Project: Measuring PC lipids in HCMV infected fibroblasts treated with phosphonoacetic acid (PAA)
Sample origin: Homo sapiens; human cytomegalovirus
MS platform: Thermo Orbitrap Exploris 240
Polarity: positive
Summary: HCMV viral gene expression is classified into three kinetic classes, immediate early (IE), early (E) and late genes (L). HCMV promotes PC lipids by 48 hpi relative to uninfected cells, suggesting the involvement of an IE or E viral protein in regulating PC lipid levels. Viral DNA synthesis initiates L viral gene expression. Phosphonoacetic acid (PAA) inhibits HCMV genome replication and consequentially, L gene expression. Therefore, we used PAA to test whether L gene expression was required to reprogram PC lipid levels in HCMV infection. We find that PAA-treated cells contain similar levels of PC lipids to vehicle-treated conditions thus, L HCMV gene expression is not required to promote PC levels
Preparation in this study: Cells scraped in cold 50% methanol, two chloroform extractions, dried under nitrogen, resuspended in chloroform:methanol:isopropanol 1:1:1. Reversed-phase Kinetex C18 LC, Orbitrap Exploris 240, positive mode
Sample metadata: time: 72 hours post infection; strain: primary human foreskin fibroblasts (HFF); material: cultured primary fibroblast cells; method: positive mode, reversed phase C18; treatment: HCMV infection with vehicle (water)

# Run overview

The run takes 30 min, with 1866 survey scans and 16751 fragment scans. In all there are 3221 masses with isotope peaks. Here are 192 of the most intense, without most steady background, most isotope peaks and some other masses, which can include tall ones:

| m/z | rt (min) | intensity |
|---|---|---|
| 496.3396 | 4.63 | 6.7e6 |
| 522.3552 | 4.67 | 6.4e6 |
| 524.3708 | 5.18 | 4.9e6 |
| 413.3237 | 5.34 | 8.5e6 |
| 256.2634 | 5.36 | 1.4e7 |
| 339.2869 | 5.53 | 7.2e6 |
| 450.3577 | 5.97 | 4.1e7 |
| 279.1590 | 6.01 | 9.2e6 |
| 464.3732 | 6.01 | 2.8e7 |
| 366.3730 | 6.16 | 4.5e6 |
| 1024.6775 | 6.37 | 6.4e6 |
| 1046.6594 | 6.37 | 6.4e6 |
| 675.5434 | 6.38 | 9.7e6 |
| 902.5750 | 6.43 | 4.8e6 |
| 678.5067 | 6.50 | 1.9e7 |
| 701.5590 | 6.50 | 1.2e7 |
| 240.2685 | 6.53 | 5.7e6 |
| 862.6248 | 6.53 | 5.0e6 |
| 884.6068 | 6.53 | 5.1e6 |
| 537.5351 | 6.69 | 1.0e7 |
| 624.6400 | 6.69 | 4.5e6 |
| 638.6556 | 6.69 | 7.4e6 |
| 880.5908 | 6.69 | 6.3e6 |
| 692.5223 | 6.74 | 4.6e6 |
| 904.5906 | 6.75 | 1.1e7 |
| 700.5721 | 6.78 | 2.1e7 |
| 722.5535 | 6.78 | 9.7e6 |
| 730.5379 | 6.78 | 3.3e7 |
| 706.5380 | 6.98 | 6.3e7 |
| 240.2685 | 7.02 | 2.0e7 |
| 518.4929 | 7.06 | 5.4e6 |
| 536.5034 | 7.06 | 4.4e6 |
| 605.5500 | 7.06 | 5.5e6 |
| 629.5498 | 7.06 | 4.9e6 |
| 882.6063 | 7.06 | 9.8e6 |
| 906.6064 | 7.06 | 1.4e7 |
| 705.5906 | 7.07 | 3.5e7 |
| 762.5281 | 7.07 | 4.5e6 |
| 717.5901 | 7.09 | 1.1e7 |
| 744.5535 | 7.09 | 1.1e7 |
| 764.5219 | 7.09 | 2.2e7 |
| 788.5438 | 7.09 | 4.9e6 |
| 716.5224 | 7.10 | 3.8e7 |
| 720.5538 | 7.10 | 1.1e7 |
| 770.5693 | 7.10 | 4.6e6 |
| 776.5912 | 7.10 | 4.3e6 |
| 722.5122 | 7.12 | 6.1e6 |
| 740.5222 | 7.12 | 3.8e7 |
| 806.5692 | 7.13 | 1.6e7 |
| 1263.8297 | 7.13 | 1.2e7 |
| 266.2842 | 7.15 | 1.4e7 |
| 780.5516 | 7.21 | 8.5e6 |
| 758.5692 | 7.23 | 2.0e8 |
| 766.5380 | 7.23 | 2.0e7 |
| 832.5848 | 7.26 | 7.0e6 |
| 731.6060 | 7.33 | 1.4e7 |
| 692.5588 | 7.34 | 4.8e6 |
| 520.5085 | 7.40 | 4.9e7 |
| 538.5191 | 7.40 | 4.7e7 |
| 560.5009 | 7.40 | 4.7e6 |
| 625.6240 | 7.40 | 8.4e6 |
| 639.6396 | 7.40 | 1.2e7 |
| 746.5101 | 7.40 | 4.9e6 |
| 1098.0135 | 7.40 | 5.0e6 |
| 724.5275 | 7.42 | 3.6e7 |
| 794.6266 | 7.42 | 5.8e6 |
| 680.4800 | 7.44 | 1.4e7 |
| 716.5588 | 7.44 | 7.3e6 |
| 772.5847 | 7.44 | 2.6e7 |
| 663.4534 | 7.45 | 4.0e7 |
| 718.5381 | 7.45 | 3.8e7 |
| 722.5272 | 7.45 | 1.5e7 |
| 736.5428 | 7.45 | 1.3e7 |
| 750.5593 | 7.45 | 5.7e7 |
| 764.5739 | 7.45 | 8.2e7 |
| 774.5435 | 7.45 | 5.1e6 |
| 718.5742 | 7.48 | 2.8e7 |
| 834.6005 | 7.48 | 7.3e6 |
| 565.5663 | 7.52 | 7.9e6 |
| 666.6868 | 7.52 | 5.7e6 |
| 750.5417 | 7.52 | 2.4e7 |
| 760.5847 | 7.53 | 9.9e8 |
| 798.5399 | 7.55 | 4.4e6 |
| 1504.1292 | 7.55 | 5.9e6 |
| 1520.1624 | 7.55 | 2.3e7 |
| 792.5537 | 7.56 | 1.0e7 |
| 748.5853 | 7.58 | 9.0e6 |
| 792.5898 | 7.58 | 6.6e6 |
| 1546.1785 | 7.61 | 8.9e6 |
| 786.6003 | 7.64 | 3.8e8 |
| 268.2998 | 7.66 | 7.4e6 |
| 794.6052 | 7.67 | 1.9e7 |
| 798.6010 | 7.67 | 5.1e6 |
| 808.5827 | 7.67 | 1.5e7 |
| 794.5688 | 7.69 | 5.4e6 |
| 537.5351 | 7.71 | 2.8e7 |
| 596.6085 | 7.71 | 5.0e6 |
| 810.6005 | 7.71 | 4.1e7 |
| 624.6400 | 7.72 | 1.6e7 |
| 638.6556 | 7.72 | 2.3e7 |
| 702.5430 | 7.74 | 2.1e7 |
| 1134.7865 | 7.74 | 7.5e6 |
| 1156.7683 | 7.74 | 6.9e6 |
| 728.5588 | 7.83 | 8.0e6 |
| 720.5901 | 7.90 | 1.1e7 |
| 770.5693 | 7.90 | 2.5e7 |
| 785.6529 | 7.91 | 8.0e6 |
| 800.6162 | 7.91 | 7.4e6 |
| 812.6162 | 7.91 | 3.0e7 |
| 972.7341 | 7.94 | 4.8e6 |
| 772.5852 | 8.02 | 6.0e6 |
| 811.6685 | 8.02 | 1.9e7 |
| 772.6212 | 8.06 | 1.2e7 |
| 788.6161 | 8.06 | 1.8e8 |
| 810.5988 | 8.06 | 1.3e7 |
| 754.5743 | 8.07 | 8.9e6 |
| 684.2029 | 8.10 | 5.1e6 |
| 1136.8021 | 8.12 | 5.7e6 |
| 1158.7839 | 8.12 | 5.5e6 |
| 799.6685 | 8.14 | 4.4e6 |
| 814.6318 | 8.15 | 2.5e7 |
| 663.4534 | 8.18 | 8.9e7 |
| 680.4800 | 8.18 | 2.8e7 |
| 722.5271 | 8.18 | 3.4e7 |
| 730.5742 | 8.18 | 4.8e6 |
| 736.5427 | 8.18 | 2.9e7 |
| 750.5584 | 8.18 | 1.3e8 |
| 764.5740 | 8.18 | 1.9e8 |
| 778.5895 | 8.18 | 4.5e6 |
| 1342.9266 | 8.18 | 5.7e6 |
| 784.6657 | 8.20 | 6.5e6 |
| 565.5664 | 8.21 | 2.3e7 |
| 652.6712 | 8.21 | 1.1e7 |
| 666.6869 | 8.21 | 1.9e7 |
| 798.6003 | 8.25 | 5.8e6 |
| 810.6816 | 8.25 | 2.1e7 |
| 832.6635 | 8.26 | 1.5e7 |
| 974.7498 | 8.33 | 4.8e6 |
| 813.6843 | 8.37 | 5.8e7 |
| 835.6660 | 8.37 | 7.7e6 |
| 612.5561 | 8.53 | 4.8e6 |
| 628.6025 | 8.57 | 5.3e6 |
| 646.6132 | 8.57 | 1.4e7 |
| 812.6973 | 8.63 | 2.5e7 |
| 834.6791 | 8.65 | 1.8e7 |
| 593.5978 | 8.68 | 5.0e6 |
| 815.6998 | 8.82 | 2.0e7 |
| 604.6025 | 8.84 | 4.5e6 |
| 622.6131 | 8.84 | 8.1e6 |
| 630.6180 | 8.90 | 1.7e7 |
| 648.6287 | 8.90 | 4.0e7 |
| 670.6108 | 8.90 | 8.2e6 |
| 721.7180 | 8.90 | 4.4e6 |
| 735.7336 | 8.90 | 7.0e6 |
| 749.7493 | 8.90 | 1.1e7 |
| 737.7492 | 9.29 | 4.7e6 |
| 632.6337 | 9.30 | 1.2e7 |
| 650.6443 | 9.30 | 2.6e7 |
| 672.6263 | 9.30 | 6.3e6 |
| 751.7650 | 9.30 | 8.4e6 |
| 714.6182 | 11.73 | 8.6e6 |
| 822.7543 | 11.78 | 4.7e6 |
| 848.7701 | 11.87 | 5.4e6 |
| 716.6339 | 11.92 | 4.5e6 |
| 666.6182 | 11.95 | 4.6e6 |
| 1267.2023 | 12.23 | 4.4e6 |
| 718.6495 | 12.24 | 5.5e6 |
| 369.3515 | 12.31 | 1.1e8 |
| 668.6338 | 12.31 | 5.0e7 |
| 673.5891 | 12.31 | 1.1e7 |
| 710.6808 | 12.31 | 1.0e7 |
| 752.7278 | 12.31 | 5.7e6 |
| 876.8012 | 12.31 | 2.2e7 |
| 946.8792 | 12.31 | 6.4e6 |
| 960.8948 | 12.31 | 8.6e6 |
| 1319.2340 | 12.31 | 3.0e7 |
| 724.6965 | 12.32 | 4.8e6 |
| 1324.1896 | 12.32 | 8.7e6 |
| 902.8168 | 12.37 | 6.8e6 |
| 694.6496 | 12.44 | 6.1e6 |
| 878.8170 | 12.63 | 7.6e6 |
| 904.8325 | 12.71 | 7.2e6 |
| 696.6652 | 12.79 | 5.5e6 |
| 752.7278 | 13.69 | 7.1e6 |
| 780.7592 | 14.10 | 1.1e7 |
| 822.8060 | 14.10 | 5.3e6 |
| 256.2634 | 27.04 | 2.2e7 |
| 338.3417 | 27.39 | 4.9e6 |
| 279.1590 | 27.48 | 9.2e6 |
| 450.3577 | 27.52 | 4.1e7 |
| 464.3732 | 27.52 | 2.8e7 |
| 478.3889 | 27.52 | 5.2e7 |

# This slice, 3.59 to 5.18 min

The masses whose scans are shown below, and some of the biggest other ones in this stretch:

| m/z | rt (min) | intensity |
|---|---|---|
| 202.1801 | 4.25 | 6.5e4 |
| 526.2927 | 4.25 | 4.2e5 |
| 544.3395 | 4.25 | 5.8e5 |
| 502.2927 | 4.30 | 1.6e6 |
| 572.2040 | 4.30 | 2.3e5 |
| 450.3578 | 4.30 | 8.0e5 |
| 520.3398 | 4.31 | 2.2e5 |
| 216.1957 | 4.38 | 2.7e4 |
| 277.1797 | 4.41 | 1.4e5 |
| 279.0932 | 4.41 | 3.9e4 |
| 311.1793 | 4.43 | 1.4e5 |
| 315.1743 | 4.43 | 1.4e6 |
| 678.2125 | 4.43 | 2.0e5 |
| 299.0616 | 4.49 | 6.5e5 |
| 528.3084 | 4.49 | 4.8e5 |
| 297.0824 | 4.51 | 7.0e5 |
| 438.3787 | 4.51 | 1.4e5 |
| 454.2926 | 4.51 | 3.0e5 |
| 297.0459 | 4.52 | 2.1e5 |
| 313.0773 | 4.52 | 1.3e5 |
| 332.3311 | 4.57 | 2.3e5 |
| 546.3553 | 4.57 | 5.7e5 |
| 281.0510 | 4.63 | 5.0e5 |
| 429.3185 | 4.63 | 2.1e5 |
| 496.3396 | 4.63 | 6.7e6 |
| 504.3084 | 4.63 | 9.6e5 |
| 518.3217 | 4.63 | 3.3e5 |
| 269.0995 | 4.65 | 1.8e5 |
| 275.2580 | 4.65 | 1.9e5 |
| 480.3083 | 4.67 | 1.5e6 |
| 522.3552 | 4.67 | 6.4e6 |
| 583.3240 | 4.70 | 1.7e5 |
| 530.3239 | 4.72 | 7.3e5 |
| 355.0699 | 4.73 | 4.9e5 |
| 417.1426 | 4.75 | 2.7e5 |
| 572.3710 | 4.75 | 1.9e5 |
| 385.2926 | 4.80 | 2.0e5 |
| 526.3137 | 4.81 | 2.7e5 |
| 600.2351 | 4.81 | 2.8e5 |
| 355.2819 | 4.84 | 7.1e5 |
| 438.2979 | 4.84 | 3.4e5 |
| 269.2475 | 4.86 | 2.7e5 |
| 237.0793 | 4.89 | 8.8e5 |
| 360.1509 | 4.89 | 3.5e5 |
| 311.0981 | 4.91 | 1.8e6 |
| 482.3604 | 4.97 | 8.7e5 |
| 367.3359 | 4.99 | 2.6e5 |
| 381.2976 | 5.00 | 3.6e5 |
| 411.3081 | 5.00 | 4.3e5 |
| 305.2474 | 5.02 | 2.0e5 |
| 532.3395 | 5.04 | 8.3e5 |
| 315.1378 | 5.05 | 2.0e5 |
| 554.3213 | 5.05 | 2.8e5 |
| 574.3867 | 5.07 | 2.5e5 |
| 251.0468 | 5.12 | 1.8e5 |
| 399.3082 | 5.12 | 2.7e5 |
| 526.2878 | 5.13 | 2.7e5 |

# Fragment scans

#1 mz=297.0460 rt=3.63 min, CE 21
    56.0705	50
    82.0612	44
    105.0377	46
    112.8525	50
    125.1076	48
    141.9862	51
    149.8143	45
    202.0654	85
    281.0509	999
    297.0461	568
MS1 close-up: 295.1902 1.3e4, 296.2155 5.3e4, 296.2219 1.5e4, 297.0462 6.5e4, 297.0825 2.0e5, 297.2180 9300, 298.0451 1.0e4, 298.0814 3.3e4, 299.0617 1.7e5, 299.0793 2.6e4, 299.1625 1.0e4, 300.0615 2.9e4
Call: Reads as siloxane background ion. A better scan would help confirm this. The spectrum may be mixed.

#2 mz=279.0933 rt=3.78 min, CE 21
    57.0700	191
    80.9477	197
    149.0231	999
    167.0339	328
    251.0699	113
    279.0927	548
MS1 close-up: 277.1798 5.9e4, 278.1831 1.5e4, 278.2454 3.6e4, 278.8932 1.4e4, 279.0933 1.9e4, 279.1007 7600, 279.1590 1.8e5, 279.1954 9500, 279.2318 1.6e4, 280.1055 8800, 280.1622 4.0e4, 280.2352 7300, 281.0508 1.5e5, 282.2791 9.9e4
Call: Ion formula probably C18H16OP+. The call may need more than this one scan. Much of the strong signal is not assigned to this ion. The spectrum may be mixed.

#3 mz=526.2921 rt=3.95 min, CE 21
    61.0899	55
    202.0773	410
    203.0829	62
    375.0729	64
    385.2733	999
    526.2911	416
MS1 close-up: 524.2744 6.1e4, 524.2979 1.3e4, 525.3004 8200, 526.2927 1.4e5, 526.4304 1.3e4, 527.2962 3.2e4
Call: Lipid: LPE 22:6 (C27H44NO7P, [M+H]+).
Peaks:
385.2733 C25H37O3+
526.2911 C27H45NO7P+ (precursor)

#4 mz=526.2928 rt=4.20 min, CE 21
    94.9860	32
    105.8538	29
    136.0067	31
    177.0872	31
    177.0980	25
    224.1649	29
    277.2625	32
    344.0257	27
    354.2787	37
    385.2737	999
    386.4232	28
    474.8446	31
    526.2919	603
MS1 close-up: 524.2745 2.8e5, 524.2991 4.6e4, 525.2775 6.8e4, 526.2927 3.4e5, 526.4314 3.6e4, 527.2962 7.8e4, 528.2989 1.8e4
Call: [M+H]+ of LPE 22:6, C27H44NO7P (rule-based lipid annotation).
Peaks:
385.2737 C25H37O3+
526.2919 C27H45NO7P+ (precursor)

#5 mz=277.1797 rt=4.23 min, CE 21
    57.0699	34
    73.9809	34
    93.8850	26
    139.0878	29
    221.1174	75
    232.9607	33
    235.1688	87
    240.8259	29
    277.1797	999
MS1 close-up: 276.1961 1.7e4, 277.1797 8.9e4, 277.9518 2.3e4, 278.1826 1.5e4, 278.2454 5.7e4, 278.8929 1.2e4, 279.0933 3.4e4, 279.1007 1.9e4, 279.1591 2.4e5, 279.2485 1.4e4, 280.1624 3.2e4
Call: Ion formula C17H25O3+; adduct and structure open.
Peaks:
57.0699 C4H9+
221.1174 C13H17O3+ loss of C4H8
235.1688 C15H23O2+ loss of C2H2O
277.1797 C17H25O3+ (precursor)

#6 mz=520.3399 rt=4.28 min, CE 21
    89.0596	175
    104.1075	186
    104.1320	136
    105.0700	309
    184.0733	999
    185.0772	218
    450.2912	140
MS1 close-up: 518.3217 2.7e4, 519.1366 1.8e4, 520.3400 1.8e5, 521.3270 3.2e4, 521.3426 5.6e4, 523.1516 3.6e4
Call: LPC 18:2, C26H50NO7P, [M+H]+; lysophosphatidylcholine by its class-specific fragments.
Peaks:
104.1075 C5H14NO+
105.0700 C8H9+
184.0733 C5H15NO4P+

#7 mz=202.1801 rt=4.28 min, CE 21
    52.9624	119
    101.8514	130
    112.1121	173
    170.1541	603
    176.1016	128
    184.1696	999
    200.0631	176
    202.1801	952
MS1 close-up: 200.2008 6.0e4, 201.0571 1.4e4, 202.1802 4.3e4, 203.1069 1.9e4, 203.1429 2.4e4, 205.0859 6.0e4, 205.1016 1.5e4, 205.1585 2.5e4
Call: Ion C11H24NO2+, likely [M+H]+ of C11H23NO2; structure open.
Peaks:
112.1121 C7H14N+ loss of C4H10O2
170.1541 C10H20NO+ loss of CH4O
184.1696 C11H22NO+ loss of H2O
202.1801 C11H24NO2+ (precursor)
Chance of each structure for C11H23NO2 [M+H]+:
11-aminoundecanoicacid, NCCCCCCCCCCC(=O)O, p=0.11
none of these, p=0.89

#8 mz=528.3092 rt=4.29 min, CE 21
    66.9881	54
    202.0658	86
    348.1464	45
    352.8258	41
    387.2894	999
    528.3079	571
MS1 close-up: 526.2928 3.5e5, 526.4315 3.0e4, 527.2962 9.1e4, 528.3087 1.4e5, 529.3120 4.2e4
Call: Level 3: LPE 22:5 | C27H46NO7P | [M+H]+.
Peaks:
202.0658 C15H8N+
387.2894 C25H39O3+
528.3079 C27H47NO7P+ (precursor)

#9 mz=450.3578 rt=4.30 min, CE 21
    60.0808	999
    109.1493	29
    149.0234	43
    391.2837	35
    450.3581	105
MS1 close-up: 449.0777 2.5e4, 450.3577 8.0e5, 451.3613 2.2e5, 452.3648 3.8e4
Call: Ion formula C27H48NO4+; adduct and structure open.
Peaks:
60.0808 C3H10N+
149.0234 C8H5O3+
450.3581 C27H48NO4+ (precursor)

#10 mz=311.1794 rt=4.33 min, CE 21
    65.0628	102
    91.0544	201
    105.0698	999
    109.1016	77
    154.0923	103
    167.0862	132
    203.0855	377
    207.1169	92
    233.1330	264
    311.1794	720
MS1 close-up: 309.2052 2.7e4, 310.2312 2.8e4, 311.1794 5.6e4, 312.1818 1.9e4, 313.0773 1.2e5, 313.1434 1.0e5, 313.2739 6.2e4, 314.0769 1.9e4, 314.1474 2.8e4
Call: Formula only (level 4): ion C24H23+; adduct uncertain.
Peaks:
91.0544 C7H7+
105.0698 C8H9+
109.1016 C8H13+
167.0862 C13H11+
203.0855 C16H11+
207.1169 C16H15+
233.1330 C18H17+ loss of C6H6
311.1794 C24H23+ (precursor)

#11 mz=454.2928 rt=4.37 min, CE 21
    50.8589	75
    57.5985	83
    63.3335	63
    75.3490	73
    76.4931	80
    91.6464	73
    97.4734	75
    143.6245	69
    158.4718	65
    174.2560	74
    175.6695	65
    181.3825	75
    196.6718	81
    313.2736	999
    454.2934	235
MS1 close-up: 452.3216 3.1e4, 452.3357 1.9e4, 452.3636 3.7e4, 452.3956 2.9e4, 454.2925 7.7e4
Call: Ion formula probably C21H45NO7P+. A better scan would help confirm this.
Peaks:
313.2736 C19H37O3+
454.2934 C21H45NO7P+ (precursor)

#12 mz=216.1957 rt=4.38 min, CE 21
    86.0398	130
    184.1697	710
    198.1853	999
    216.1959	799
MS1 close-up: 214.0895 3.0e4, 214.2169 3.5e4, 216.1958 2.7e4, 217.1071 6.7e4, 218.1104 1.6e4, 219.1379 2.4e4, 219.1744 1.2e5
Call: Ion C12H26NO2+, likely [M+H]+ of C12H25NO2; structure open.
Peaks:
184.1697 C11H22NO+ loss of CH4O
198.1853 C12H24NO+ loss of H2O
216.1959 C12H26NO2+ (precursor)

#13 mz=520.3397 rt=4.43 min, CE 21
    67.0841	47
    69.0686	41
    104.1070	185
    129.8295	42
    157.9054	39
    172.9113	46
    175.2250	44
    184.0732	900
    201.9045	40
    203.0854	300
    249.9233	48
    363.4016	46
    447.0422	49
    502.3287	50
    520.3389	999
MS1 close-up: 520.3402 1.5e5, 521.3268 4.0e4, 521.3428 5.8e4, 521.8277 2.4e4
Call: [M+H]+ of LPC 18:2, C26H50NO7P (rule-based lipid annotation).
Peaks:
104.1070 C5H14NO+
184.0732 C5H15NO4P+
203.0854 C16H11+
502.3287 C26H49NO6P+ loss of H2O
520.3389 C26H51NO7P+ (precursor)

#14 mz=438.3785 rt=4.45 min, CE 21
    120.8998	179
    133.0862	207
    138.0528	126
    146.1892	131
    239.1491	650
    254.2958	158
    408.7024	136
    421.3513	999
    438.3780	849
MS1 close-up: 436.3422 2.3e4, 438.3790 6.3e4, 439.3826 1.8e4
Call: Ion C23H52NO6+, likely [M+NH4]+ of C23H48O6; structure open.
Peaks:
239.1491 C10H23O6+
421.3513 C23H49O6+ loss of NH3
438.3780 C23H52NO6+ (precursor)

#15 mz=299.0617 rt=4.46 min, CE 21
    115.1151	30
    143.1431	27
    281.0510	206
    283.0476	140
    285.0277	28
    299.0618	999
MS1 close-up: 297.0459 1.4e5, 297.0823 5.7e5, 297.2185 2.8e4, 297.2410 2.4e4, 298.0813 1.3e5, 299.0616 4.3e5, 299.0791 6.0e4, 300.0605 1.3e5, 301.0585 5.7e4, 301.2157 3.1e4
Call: Ion formula C20H12OP+; adduct and structure open. Possibly formed in the source.

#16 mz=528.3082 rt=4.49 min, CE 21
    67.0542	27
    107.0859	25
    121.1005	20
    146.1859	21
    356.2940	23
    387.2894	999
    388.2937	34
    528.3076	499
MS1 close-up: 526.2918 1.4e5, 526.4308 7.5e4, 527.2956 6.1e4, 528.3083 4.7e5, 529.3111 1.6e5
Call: Lipid: LPE 22:5 (C27H46NO7P, [M+H]+).
Peaks:
387.2894 C25H39O3+
528.3076 C27H47NO7P+ (precursor)

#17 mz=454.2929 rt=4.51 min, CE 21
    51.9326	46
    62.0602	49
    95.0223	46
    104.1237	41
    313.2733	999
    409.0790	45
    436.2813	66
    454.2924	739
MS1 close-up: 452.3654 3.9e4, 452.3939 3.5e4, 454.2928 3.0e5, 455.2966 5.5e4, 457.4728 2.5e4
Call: LPE 16:0, C21H44NO7P, [M+H]+; lysophosphatidylethanolamine by its class-specific fragments.
Peaks:
62.0602 C2H8NO+
313.2733 C19H37O3+
436.2813 C21H43NO6P+ loss of H2O
454.2924 C21H45NO7P+ (precursor)

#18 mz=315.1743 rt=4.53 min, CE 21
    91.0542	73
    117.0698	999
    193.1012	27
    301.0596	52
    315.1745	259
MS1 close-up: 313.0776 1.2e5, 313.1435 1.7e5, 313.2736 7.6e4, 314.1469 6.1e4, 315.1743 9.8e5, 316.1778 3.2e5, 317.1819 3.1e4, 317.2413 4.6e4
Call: Ion formula probably C23H23O+.
Peaks:
91.0542 C7H7+
117.0698 C9H9+
315.1745 C23H23O+ (precursor)

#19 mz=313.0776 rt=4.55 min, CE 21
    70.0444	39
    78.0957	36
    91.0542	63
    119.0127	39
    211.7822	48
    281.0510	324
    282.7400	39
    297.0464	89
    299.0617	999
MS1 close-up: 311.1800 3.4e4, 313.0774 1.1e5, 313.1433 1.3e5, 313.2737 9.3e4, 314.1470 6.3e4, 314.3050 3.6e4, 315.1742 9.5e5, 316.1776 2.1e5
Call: Mass differences fit CH4O to 281.0510. The spectrum may be mixed.

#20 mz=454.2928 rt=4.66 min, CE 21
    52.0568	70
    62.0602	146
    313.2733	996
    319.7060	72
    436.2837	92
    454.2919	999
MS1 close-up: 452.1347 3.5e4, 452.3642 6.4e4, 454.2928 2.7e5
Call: [M+H]+ of LPE 16:0, C21H44NO7P (rule-based lipid annotation).
Peaks:
62.0602 C2H8NO+
313.2733 C19H37O3+
454.2919 C21H45NO7P+ (precursor)

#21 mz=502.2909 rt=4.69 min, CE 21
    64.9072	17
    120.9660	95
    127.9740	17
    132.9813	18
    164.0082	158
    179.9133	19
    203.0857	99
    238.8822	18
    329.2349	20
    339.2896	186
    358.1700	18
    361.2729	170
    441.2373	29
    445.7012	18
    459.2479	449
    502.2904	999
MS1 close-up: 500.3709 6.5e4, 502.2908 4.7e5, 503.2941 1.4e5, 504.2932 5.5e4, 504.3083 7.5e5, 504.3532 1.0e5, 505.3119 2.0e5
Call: C23H46NO7P, [M+Na]+: LPE 18:1 or an isomer (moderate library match).
Peaks:
164.0082 C2H8NNaO4P+
339.2896 C21H39O3+
441.2373 C21H39NaO6P+ loss of C2H7NO
459.2479 C21H41NaO7P+ loss of C2H5N
502.2904 C23H46NNaO7P+ (precursor)

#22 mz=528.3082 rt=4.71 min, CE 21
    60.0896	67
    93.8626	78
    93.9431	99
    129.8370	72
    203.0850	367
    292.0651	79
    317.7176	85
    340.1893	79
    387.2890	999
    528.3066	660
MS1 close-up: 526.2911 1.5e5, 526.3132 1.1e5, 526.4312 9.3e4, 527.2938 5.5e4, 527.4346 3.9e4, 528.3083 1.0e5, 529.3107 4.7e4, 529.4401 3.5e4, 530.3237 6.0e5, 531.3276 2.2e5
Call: Level 3: LPE 22:5 | C27H46NO7P | [M+H]+.
Peaks:
203.0850 C16H11+
340.1893 C14H31NO6P+
387.2890 C25H39O3+
528.3066 C27H47NO7P+ (precursor)

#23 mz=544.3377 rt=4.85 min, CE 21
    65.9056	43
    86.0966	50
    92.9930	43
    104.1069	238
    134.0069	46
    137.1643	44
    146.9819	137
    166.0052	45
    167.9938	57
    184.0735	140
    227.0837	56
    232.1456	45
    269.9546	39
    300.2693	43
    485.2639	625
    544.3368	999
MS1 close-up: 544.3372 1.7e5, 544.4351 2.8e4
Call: Ion C26H52NNaO7P+, likely [M+Na]+ of C26H52NO7P; structure open. Likely class: Glycerophospholipids.
Peaks:
86.0966 C5H12N+
104.1069 C5H14NO+
146.9819 C2H5NaO4P+
485.2639 C23H43NaO7P+ loss of C3H9N
544.3368 C26H52NNaO7P+ (precursor)

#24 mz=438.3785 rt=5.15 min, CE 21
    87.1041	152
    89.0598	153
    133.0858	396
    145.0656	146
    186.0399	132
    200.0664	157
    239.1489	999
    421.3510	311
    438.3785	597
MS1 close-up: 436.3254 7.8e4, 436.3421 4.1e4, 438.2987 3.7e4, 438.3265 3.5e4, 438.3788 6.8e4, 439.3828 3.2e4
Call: Ion C23H52NO6+, likely [M+NH4]+ of C23H48O6; structure open. The spectrum may be mixed.
Peaks:
239.1489 C10H23O6+
438.3785 C23H52NO6+ (precursor)
Chance of each structure for C23H48O6 [M+NH4]+:
2-[2-[2-[2-(2-tridecoxyethoxy)ethoxy]ethoxy]ethoxy]ethanol, CCCCCCCCCCCCCOCCOCCOCCOCCOCCO, p=0.25
none of these, p=0.75

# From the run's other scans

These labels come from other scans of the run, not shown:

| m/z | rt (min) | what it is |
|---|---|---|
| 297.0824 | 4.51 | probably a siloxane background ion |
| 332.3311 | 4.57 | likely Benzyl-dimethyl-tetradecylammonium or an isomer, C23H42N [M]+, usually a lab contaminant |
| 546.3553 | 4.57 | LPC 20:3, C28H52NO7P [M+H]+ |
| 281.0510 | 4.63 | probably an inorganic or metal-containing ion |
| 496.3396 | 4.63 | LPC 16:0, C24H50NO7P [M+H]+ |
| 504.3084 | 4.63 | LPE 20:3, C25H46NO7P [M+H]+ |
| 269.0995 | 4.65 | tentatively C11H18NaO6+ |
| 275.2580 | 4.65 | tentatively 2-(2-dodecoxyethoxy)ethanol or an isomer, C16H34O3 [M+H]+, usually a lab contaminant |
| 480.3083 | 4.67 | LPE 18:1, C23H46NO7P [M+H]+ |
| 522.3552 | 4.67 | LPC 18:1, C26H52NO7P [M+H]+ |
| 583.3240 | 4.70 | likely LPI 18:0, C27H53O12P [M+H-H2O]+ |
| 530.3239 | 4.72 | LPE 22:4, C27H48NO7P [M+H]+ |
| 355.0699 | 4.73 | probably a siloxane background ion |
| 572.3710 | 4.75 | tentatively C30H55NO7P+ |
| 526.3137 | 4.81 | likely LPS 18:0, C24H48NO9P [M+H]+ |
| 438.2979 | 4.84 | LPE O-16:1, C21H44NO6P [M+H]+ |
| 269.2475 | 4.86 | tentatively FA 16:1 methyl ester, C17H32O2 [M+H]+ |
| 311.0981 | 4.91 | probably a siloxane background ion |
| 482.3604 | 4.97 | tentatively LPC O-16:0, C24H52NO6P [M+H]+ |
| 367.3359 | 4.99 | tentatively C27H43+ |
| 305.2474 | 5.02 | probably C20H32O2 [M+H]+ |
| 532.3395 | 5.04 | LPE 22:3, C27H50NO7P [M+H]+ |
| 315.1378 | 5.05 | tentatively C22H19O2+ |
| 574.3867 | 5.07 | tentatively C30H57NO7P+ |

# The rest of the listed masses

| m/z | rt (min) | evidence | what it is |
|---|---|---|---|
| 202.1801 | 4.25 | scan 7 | probably C11H23NO2 [M+H]+ |
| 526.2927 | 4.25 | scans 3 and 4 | LPE 22:6, C27H44NO7P [M+H]+ |
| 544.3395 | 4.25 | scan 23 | probably C26H52NO7P [M+Na]+ |
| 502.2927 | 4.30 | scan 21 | tentatively LPE 18:1 or an isomer, C23H46NO7P [M+Na]+ |
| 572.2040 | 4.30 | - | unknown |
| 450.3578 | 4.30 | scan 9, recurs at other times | C27H48NO4+ (perhaps background, or a peak's tail) |
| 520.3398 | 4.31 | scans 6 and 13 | LPC 18:2, C26H50NO7P [M+H]+ |
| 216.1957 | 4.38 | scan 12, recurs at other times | probably C12H25NO2 [M+H]+ (perhaps background, or a peak's tail) |
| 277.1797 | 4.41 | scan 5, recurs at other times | C17H25O3+ (perhaps background, or a peak's tail) |
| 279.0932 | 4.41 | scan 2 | tentatively C18H16OP+ (the spectrum may be mixed) |
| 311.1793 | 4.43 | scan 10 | C24H23+ |
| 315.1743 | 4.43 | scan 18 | tentatively C23H23O+ |
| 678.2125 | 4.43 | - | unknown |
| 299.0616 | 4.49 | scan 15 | probably C20H12OP+ |
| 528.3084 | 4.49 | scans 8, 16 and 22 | LPE 22:5, C27H46NO7P [M+H]+ |
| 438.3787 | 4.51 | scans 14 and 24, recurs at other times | probably C23H48O6 [M+NH4]+ (perhaps background, or a peak's tail) |
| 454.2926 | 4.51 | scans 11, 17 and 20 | LPE 16:0, C21H44NO7P [M+H]+ |
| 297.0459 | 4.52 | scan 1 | probably a siloxane background ion |
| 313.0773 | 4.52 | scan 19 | unknown |
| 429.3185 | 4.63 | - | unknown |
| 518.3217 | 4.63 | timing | probably [M+Na]+ of the molecule that gives 496.3396 (LPC 16:0) |
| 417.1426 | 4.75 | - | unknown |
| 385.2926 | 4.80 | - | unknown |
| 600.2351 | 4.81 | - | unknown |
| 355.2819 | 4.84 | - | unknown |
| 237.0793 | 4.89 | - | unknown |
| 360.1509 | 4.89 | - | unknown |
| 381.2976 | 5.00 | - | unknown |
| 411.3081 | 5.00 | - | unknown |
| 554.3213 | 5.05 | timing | probably [M+Na]+ of the molecule that gives 532.3395 (LPE 22:3) |
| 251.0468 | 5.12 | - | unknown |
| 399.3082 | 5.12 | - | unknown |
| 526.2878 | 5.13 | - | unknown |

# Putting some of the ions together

- At 4.63 min, 2 masses probably come from one molecule, LPC 16:0 (C24H50NO7P): 496.3396 [M+H]+ and 518.3217 [M+Na]+.
- At 5.04 min, 2 masses probably come from one molecule, LPE 22:3 (C27H50NO7P): 532.3395 [M+H]+ and 554.3213 [M+Na]+.